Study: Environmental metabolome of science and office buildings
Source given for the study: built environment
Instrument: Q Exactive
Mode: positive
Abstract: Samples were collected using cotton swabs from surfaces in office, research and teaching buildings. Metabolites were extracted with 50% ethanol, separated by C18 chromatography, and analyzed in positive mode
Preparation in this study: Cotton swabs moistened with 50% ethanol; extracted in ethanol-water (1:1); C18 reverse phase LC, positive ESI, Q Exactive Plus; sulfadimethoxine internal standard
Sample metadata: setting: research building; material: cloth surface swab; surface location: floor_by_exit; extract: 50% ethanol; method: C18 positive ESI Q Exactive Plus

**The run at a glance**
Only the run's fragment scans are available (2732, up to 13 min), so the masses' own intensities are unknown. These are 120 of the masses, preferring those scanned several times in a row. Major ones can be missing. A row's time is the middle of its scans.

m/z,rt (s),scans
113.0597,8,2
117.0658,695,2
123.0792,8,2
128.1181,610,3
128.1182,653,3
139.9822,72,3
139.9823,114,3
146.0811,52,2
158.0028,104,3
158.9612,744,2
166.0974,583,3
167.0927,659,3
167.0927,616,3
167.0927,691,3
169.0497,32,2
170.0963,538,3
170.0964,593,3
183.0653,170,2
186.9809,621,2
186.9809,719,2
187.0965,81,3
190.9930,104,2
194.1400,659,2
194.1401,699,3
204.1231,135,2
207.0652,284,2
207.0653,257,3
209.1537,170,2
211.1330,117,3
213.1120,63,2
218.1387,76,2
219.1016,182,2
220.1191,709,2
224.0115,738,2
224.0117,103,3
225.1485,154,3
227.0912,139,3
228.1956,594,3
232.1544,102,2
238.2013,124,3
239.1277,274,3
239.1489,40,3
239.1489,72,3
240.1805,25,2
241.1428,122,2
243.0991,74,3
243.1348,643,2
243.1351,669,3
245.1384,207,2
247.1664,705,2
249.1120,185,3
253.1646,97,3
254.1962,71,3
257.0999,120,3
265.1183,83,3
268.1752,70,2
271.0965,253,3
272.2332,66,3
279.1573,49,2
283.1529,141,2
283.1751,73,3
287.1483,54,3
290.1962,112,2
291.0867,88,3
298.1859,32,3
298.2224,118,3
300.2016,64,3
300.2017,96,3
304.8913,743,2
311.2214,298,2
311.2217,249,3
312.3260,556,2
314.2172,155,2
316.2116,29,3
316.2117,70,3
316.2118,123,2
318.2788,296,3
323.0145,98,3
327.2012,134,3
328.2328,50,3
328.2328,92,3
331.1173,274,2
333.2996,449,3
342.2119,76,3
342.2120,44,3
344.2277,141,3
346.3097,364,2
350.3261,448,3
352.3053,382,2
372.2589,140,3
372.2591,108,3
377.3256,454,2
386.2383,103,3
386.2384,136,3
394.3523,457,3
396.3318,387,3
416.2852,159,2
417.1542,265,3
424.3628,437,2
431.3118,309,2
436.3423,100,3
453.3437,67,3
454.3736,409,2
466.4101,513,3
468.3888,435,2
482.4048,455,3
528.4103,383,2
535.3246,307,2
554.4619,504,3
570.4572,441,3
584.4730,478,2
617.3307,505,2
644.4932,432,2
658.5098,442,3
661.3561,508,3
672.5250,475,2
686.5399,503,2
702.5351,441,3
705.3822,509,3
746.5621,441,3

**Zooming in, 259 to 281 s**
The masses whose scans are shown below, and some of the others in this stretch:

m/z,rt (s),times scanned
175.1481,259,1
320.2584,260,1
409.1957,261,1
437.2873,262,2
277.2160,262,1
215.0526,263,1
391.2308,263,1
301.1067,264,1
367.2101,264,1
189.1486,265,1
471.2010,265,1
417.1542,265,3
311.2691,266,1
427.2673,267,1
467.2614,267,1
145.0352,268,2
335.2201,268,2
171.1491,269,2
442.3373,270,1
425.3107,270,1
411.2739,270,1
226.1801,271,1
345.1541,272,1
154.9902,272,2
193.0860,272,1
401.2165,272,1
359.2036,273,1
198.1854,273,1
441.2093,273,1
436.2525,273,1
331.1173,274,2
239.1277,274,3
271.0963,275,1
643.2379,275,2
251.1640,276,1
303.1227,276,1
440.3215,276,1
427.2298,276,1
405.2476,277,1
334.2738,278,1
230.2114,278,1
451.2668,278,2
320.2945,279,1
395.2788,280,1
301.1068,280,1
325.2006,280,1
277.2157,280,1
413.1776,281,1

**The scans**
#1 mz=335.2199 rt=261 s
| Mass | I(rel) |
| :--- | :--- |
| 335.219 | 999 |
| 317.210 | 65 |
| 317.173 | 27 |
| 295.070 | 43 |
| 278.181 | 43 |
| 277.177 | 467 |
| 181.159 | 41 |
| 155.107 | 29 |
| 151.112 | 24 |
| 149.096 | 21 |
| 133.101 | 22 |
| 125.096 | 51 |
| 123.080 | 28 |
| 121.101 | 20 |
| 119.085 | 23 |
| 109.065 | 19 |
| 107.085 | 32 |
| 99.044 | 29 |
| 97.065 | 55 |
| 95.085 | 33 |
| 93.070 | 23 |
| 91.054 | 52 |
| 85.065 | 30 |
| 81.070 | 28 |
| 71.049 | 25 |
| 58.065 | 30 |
Tentative composition C18H32NaO4+. The call may need more than this one scan.
Peaks: 71.049 = C4H7O+; 81.070 = C6H9+; 85.065 = C5H9O+; 91.054 = C7H7+; 93.070 = C7H9+; 95.085 = C7H11+; 97.065 = C6H9O+; 99.044 = C5H7O2+; 107.085 = C8H11+; 109.065 = C7H9O+; 119.085 = C9H11+; 121.101 = C9H13+; 123.080 = C8H11O+; 125.096 = C8H13O+; 133.101 = C10H13+; 149.096 = C10H13O+; 151.112 = C10H15O+; 155.107 = C9H15O2+; 181.159 = C12H21O+; 277.177 = C15H26NaO3+ (loss of C3H6O); 317.210 = C18H30NaO3+ (loss of H2O); 335.219 = C18H32NaO4+ precursor

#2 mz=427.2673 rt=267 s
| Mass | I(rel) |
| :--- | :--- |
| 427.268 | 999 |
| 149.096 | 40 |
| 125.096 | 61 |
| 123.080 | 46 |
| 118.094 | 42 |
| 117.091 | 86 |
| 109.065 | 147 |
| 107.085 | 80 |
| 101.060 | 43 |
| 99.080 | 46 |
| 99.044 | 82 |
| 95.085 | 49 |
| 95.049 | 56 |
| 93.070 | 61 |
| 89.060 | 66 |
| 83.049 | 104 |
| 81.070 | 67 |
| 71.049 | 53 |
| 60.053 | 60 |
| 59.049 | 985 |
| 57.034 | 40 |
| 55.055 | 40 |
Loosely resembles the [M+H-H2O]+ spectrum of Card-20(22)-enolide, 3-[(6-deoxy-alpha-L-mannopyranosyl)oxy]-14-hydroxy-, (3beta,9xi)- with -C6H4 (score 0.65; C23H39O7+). Ranked ion formulas (unconfirmed): C23H39O7+, score 0.23. Low-mass fragments fit 125.096 C8H13O+, 117.091 C6H13O2+, 109.065 C7H9O+, 107.085 C8H11+, 99.044 C5H7O2+, 95.085 C7H11+, 95.049 C6H7O+, 93.070 C7H9+, 89.060 C4H9O2+, 83.049 C5H7O+, 81.070 C6H9+, 71.049 C4H7O+, 59.049 C3H7O+.

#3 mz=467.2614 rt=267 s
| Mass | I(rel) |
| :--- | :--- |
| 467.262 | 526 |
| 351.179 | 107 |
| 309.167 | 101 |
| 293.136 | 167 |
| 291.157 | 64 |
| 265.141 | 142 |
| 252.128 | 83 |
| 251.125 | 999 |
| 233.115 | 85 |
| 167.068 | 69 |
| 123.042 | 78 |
Tentative composition C23H40NaO8+.
Peaks: 123.042 = C5H8NaO2+; 167.068 = C7H12NaO3+; 233.115 = C12H18NaO3+; 251.125 = C12H20NaO4+; 265.141 = C13H22NaO4+; 291.157 = C15H24NaO4+; 293.136 = C14H22NaO5+; 309.167 = C15H26NaO5+; 351.179 = C17H28NaO6+; 467.262 = C23H40NaO8+ precursor

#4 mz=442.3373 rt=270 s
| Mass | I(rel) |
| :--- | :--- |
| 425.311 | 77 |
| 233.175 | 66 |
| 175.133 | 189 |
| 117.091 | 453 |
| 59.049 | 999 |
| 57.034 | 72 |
[M+NH4]+ of C21H44O8, probably PPG (7), CC(O)COC(C)COC(C)COC(C)COC(C)COC(C)COC(C)CO.
Chance of each structure for C21H44O8 [M+NH4]+: 0.86 PPG (7), CC(O)COC(C)COC(C)COC(C)COC(C)COC(C)COC(C)CO; 0.03 CC(O)COCC(C)OCC(C)OCC(C)OCC(C)OCC(C)OCC(C)O; 0.11 something else
Peaks: 57.034 = C3H5O+; 59.049 = C3H7O+; 117.091 = C6H13O2+; 175.133 = C9H19O3+; 233.175 = C12H25O4+; 425.311 = C21H45O8+ (loss of NH3)

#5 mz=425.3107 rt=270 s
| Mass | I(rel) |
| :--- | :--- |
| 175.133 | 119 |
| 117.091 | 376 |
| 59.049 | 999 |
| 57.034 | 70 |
Comes out with scan 4, and the two masses fit one molecule, C21H44O8, as [M+NH4]+ there and [M+H]+ here. PPG (7), C21H44O8, [M+H]+, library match (level 2). SMILES CC(O)COC(C)COC(C)COC(C)COC(C)COC(C)COC(C)CO.
Peaks: 57.034 = C3H5O+; 59.049 = C3H7O+; 117.091 = C6H13O2+; 175.133 = C9H19O3+

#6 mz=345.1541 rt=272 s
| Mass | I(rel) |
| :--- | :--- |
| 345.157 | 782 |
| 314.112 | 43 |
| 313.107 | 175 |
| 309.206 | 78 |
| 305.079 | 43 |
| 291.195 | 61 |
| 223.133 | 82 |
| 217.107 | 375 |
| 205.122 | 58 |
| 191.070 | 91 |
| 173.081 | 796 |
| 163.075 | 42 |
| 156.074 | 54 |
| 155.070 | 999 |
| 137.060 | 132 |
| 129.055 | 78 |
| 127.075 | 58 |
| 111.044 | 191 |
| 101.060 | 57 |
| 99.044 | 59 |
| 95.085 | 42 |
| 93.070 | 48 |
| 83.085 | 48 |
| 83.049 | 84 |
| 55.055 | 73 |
The ion at 173.081 would be the monomer if this is a proton-bound dimer. Ranked ion formulas (unconfirmed): C16H25O8+, score 0.57. If right, neutral C16H24O8, [M+H]+. Under C16H25O8+: assigned ions: 223.133 C13H19O3+, 217.107 C10H17O5+, 205.122 C13H17O2+, 173.081 C8H13O4+, 163.075 C10H11O2+, 155.070 C8H11O3+, 137.060 C8H9O2+, 129.055 C6H9O3+, 127.075 C7H11O2+, 111.044 C6H7O2+, 101.060 C5H9O2+, 99.044 C5H7O2+, 95.085 C7H11+, 93.070 C7H9+, 83.085 C6H11+, 83.049 C5H7O+, 55.055 C4H7+.

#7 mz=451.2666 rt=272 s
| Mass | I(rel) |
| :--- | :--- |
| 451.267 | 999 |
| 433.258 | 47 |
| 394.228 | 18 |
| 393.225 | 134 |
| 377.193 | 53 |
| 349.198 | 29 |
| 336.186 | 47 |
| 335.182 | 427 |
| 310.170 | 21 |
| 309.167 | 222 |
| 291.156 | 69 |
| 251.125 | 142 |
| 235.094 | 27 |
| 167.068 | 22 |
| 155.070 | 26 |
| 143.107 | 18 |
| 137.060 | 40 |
Tentative composition C23H40NaO7+. A better scan would help confirm this.
Peaks: 137.060 = C8H9O2+; 143.107 = C8H15O2+; 155.070 = C8H11O3+; 167.068 = C7H12NaO3+; 235.094 = C11H16NaO4+; 251.125 = C12H20NaO4+; 291.156 = C15H24NaO4+; 309.167 = C15H26NaO5+; 335.182 = C17H28NaO5+; 349.198 = C18H30NaO5+; 377.193 = C19H30NaO6+ (loss of C4H10O); 393.225 = C20H34NaO6+ (loss of C3H6O); 451.267 = C23H40NaO7+ precursor

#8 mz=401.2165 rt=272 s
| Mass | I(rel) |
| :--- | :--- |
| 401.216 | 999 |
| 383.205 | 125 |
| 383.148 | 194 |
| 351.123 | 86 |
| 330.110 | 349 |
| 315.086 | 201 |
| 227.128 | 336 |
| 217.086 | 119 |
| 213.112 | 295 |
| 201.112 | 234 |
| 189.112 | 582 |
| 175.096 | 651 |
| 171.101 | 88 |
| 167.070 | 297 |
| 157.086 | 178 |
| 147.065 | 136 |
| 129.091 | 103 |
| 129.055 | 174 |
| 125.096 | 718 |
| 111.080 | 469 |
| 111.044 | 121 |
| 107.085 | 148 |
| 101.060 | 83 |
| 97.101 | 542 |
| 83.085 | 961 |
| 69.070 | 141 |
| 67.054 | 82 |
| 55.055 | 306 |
Tentative composition C20H33O8+. May be an in-source fragment.
Peaks: 55.055 = C4H7+; 67.054 = C5H7+; 69.070 = C5H9+; 83.085 = C6H11+; 97.101 = C7H13+; 101.060 = C5H9O2+; 107.085 = C8H11+; 111.044 = C6H7O2+; 111.080 = C7H11O+; 125.096 = C8H13O+; 129.055 = C6H9O3+; 129.091 = C7H13O2+; 147.065 = C6H11O4+; 157.086 = C8H13O3+; 167.070 = C9H11O3+; 171.101 = C9H15O3+; 175.096 = C8H15O4+; 189.112 = C9H17O4+; 201.112 = C10H17O4+; 213.112 = C11H17O4+; 217.086 = C13H13O3+; 227.128 = C12H19O4+; 383.205 = C20H31O7+ (loss of H2O); 401.216 = C20H33O8+ precursor

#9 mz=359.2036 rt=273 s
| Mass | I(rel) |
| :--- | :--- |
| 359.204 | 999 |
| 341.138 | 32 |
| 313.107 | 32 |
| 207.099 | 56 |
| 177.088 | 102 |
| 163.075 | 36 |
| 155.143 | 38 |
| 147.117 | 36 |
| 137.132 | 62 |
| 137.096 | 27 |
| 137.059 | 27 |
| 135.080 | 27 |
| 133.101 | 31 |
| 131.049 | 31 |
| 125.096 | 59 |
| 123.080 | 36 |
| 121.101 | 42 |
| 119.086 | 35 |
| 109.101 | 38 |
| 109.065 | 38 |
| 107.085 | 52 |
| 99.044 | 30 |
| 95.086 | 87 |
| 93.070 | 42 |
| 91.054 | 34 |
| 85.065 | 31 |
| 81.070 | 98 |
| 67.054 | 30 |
Ranked ion formulas (unconfirmed): C16H32NaO7+, score 0.11. Low-mass fragments fit 155.143 C10H19O+, 147.117 C11H15+, 137.132 C10H17+, 137.096 C9H13O+, 135.080 C9H11O+, 133.101 C10H13+, 125.096 C8H13O+, 123.080 C8H11O+, 121.101 C9H13+, 119.086 C9H11+, 109.101 C8H13+, 109.065 C7H9O+, 107.085 C8H11+, 99.044 C5H7O2+, 95.086 C7H11+, 93.070 C7H9+, 91.054 C7H7+, 85.065 C5H9O+, 81.070 C6H9+, 67.054 C5H7+.

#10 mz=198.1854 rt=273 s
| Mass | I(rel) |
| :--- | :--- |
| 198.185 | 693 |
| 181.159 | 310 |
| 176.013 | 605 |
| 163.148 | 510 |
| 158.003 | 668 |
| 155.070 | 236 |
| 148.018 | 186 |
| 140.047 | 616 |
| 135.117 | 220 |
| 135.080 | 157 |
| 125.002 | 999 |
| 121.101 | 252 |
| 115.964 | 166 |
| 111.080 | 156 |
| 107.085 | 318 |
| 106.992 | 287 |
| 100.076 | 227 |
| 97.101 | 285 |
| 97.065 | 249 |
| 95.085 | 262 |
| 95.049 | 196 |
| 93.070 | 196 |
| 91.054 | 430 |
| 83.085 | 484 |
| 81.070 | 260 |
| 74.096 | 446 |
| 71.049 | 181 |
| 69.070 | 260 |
The ion is C12H24NO+.
Peaks: 69.070 = C5H9+; 71.049 = C4H7O+; 74.096 = C4H12N+; 81.070 = C6H9+; 83.085 = C6H11+; 91.054 = C7H7+; 93.070 = C7H9+; 95.049 = C6H7O+; 95.085 = C7H11+; 97.065 = C6H9O+; 97.101 = C7H13+; 100.076 = C5H10NO+ (loss of C7H14); 107.085 = C8H11+; 111.080 = C7H11O+ (loss of C5H13N); 121.101 = C9H13+; 135.117 = C10H15+; 163.148 = C12H19+ (loss of H2O + NH3); 181.159 = C12H21O+ (loss of NH3); 198.185 = C12H24NO+ precursor

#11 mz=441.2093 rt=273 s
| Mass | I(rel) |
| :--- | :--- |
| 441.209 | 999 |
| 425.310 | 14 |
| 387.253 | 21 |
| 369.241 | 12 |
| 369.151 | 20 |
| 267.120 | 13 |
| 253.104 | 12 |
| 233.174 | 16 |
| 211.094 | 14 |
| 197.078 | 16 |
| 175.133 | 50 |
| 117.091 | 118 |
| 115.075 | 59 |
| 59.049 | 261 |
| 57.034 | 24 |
Likely formula C20H34O9 ([M+Na]+, ion C20H34NaO9+).
Peaks: 57.034 = C3H5O+; 59.049 = C3H7O+; 115.075 = C6H11O2+; 117.091 = C6H13O2+; 175.133 = C9H19O3+; 197.078 = C8H14NaO4+; 211.094 = C9H16NaO4+; 233.174 = C12H25O4+; 253.104 = C11H18NaO5+; 267.120 = C12H20NaO5+; 369.151 = C16H26NaO8+ (loss of C4H8O); 441.209 = C20H34NaO9+ precursor

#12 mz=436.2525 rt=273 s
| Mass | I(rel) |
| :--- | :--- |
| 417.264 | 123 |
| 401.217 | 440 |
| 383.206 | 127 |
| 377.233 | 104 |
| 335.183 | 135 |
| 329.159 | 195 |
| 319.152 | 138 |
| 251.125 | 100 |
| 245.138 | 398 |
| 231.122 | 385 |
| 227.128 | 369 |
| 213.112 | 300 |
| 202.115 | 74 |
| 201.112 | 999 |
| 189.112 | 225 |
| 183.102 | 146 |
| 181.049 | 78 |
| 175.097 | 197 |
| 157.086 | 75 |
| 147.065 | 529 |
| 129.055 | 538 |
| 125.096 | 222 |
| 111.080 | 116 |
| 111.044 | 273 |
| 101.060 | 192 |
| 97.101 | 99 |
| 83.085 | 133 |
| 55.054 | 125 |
Comes out with scan 11, and the two masses fit one molecule, C20H34O9, as [M+Na]+ there and [M+NH4]+ here. Tentatively (AA-BD)2 linear, O=C(O)CCCCC(=O)OCCCCOC(=O)CCCCC(=O)OCCCCO (C20H34O9, [M+NH4]+).
Chance of each structure for C20H34O9 [M+NH4]+: 0.58 (AA-BD)2 linear, O=C(O)CCCCC(=O)OCCCCOC(=O)CCCCC(=O)OCCCCO; 0.42 something else
Peaks: 55.054 = C4H7+; 83.085 = C6H11+; 97.101 = C7H13+; 101.060 = C5H9O2+; 111.044 = C6H7O2+; 111.080 = C7H11O+; 125.096 = C8H13O+; 129.055 = C6H9O3+; 147.065 = C6H11O4+; 157.086 = C8H13O3+; 175.097 = C8H15O4+; 181.049 = C9H9O4+; 183.102 = C10H15O3+; 189.112 = C9H17O4+; 201.112 = C10H17O4+; 213.112 = C11H17O4+; 227.128 = C12H19O4+; 231.122 = C11H19O5+; 245.138 = C12H21O5+; 383.206 = C20H31O7+ (loss of 2 H2O + NH3); 401.217 = C20H33O8+ (loss of H2O + NH3)

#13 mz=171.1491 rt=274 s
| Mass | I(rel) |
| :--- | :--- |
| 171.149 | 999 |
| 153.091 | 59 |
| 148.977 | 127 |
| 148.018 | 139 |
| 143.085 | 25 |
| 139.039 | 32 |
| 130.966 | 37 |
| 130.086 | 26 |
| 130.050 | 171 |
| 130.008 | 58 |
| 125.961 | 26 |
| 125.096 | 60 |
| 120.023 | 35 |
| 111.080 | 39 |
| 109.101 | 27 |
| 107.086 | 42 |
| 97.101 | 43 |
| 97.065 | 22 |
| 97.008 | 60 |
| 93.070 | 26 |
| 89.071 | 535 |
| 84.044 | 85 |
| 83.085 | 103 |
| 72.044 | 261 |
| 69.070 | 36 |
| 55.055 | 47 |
Likely formula C9H18N2O ([M+H]+, ion C9H19N2O+).
Chance of each structure for C9H18N2O [M+H]+: 0.14 3-Cyclohexyl-1,1-dimethylurea, CN(C)C(=O)NC1CCCCC1; 0.86 something else
Peaks: 55.055 = C4H7+; 69.070 = C5H9+; 72.044 = C3H6NO+ (loss of C6H13N); 83.085 = C6H11+ (loss of C3H8N2O); 84.044 = C4H6NO+ (loss of C5H13N); 89.071 = C3H9N2O+ (loss of C6H10); 93.070 = C7H9+; 97.065 = C6H9O+ (loss of C3H10N2); 97.101 = C7H13+ (loss of C2H6N2O); 107.086 = C8H11+; 109.101 = C8H13+ (loss of CH6N2O); 111.080 = C7H11O+ (loss of C2H8N2); 125.096 = C8H13O+ (loss of CH6N2); 171.149 = C9H19N2O+ precursor

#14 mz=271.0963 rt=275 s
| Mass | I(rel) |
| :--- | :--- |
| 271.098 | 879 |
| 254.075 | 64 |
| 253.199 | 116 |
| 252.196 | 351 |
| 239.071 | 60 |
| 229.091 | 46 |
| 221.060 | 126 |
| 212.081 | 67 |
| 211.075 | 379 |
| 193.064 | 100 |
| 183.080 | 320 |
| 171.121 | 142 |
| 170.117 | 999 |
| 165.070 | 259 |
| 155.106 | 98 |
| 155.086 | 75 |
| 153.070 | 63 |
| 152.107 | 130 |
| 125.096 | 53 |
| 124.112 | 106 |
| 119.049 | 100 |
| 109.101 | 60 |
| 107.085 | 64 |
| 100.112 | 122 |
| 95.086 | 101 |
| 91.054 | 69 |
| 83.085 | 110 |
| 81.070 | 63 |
Likely formula C16H14O4 ([M+H]+, ion C16H15O4+).

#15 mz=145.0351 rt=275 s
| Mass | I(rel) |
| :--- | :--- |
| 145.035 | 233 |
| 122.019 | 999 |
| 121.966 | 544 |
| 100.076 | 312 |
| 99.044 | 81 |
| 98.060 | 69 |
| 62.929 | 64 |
Low-mass fragments fit 99.044 C5H7O2+.

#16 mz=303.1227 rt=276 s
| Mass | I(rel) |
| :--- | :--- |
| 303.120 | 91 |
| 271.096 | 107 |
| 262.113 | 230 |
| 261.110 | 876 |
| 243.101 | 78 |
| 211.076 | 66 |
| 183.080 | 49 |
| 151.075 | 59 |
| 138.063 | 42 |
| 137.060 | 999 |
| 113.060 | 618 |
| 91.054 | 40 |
Likely formula C17H18O5 ([M+H]+, ion C17H19O5+).
Peaks: 91.054 = C7H7+; 113.060 = C6H9O2+; 137.060 = C8H9O2+; 151.075 = C9H11O2+; 183.080 = C13H11O+; 211.076 = C14H11O2+ (loss of C3H8O3); 243.101 = C15H15O3+ (loss of C2H4O2); 271.096 = C16H15O4+ (loss of CH4O); 303.120 = C17H19O5+ precursor

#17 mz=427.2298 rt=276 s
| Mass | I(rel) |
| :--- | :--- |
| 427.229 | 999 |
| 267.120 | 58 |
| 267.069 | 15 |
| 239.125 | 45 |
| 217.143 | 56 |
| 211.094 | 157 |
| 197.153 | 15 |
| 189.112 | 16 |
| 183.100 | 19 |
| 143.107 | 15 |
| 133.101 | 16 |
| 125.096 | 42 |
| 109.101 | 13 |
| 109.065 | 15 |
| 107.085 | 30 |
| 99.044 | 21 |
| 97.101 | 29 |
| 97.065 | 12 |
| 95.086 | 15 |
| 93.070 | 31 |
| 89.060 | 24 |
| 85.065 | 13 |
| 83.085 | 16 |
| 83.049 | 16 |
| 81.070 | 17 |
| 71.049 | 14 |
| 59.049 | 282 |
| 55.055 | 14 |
Tentative composition C20H36NaO8+.
Peaks: 55.055 = C4H7+; 59.049 = C3H7O+; 71.049 = C4H7O+; 81.070 = C6H9+; 83.049 = C5H7O+; 83.085 = C6H11+; 85.065 = C5H9O+; 89.060 = C4H9O2+; 93.070 = C7H9+; 95.086 = C7H11+; 97.065 = C6H9O+; 97.101 = C7H13+; 99.044 = C5H7O2+; 107.085 = C8H11+; 109.065 = C7H9O+; 109.101 = C8H13+; 125.096 = C8H13O+; 133.101 = C10H13+; 143.107 = C8H15O2+; 189.112 = C9H17O4+; 197.153 = C12H21O2+; 211.094 = C9H16NaO4+; 217.143 = C11H21O4+; 239.125 = C11H20NaO4+; 267.120 = C12H20NaO5+; 427.229 = C20H36NaO8+ precursor

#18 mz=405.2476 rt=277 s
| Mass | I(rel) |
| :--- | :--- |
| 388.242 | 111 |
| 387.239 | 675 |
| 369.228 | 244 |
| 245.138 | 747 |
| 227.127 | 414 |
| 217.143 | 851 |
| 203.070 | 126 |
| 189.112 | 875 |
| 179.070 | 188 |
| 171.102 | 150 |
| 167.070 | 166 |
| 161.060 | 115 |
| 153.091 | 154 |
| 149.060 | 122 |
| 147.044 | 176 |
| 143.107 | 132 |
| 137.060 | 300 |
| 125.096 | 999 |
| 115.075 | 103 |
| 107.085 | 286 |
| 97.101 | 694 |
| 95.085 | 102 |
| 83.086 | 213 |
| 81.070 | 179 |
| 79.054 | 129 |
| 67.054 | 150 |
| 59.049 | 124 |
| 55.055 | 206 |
Tentative composition C20H37O8+.
Peaks: 55.055 = C4H7+; 59.049 = C3H7O+; 67.054 = C5H7+; 79.054 = C6H7+; 81.070 = C6H9+; 83.086 = C6H11+; 95.085 = C7H11+; 97.101 = C7H13+; 107.085 = C8H11+; 115.075 = C6H11O2+; 125.096 = C8H13O+; 137.060 = C8H9O2+; 143.107 = C8H15O2+; 147.044 = C9H7O2+; 149.060 = C9H9O2+; 153.091 = C9H13O2+; 161.060 = C10H9O2+; 167.070 = C9H11O3+; 171.102 = C9H15O3+; 179.070 = C10H11O3+; 189.112 = C9H17O4+; 203.070 = C12H11O3+; 217.143 = C11H21O4+; 227.127 = C12H19O4+; 245.138 = C12H21O5+; 369.228 = C20H33O6+ (loss of 2 H2O); 387.239 = C20H35O7+ (loss of H2O)

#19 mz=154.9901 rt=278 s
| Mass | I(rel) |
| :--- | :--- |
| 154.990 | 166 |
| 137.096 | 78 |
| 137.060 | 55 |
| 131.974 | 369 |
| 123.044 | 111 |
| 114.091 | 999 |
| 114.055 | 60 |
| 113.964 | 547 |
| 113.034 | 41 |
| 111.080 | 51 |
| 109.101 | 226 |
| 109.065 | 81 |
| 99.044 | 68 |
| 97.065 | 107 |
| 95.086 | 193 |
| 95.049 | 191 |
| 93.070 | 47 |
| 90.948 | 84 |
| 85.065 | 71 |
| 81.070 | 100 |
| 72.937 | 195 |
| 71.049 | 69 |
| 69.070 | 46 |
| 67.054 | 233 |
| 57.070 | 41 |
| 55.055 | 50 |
Reads as iron adduct ion (FeC4H7N2O+). A better scan would help confirm this.

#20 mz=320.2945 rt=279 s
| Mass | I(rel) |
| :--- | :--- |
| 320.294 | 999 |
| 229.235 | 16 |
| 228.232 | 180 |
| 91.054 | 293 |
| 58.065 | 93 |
Likely formula C21H38NO ([M]+, ion C21H38NO+).
Peaks: 58.065 = C3H8N+; 91.054 = C7H7+; 228.232 = C14H30NO+ (loss of C7H8); 320.294 = C21H38NO+ precursor

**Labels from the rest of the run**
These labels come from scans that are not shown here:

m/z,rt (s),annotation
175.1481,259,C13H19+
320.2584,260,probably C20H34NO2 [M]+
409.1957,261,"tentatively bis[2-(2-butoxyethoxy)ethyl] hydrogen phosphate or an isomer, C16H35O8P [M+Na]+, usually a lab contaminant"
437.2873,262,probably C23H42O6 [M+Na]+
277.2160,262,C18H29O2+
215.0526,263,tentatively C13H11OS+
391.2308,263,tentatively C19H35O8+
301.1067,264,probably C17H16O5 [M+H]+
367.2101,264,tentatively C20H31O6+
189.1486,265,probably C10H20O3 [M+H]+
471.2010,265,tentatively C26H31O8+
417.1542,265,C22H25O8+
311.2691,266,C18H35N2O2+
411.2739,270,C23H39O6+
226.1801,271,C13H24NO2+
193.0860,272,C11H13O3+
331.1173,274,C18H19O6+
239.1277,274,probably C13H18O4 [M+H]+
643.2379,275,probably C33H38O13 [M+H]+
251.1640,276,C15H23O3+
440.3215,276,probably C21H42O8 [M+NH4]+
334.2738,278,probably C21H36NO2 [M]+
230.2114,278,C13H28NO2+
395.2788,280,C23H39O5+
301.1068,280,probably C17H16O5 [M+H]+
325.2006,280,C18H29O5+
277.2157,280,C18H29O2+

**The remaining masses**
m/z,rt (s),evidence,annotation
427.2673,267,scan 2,unknown
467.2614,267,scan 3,tentatively C23H40NaO8+
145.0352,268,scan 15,unknown
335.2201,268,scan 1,tentatively C18H32NaO4+
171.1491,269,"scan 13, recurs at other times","probably C9H18N2O [M+H]+ (perhaps background, or a peak's tail)"
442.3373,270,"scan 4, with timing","probably [M+NH4]+ of the molecule that gives 425.3107 (putatively PPG (7)), usually a lab contaminant"
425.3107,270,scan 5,"putatively PPG (7), C21H44O8 [M+H]+, usually a lab contaminant"
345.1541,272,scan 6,unknown
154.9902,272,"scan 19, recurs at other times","probably an iron adduct ion (perhaps background, or a peak's tail)"
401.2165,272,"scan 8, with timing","probably [M+H-H2O]+ of the molecule that gives 436.2525 (tentatively (AA-BD)2 linear), usually a lab contaminant"
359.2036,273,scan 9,unknown
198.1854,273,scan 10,C12H24NO+
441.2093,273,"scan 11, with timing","probably [M+Na]+ of the molecule that gives 436.2525 (tentatively (AA-BD)2 linear), usually a lab contaminant"
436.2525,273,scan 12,"tentatively (AA-BD)2 linear, C20H34O9 [M+NH4]+, usually a lab contaminant"
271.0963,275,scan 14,probably C16H14O4 [M+H]+
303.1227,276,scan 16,probably C17H18O5 [M+H]+
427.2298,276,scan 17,tentatively C20H36NaO8+
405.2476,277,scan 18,tentatively C20H37O8+
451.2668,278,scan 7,tentatively C23H40NaO7+
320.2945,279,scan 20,probably C21H38NO [M]+
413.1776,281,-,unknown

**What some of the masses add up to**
- At 270 s, 2 masses probably come from one molecule, putatively PPG (7) (C21H44O8), usually a lab contaminant: 425.3107 [M+H]+ and 442.3373 [M+NH4]+.
- At 273 s, 3 masses probably come from one molecule, tentatively (AA-BD)2 linear (C20H34O9), usually a lab contaminant: 436.2525 [M+NH4]+, 441.2093 [M+Na]+ and 401.2165 [M+H-H2O]+.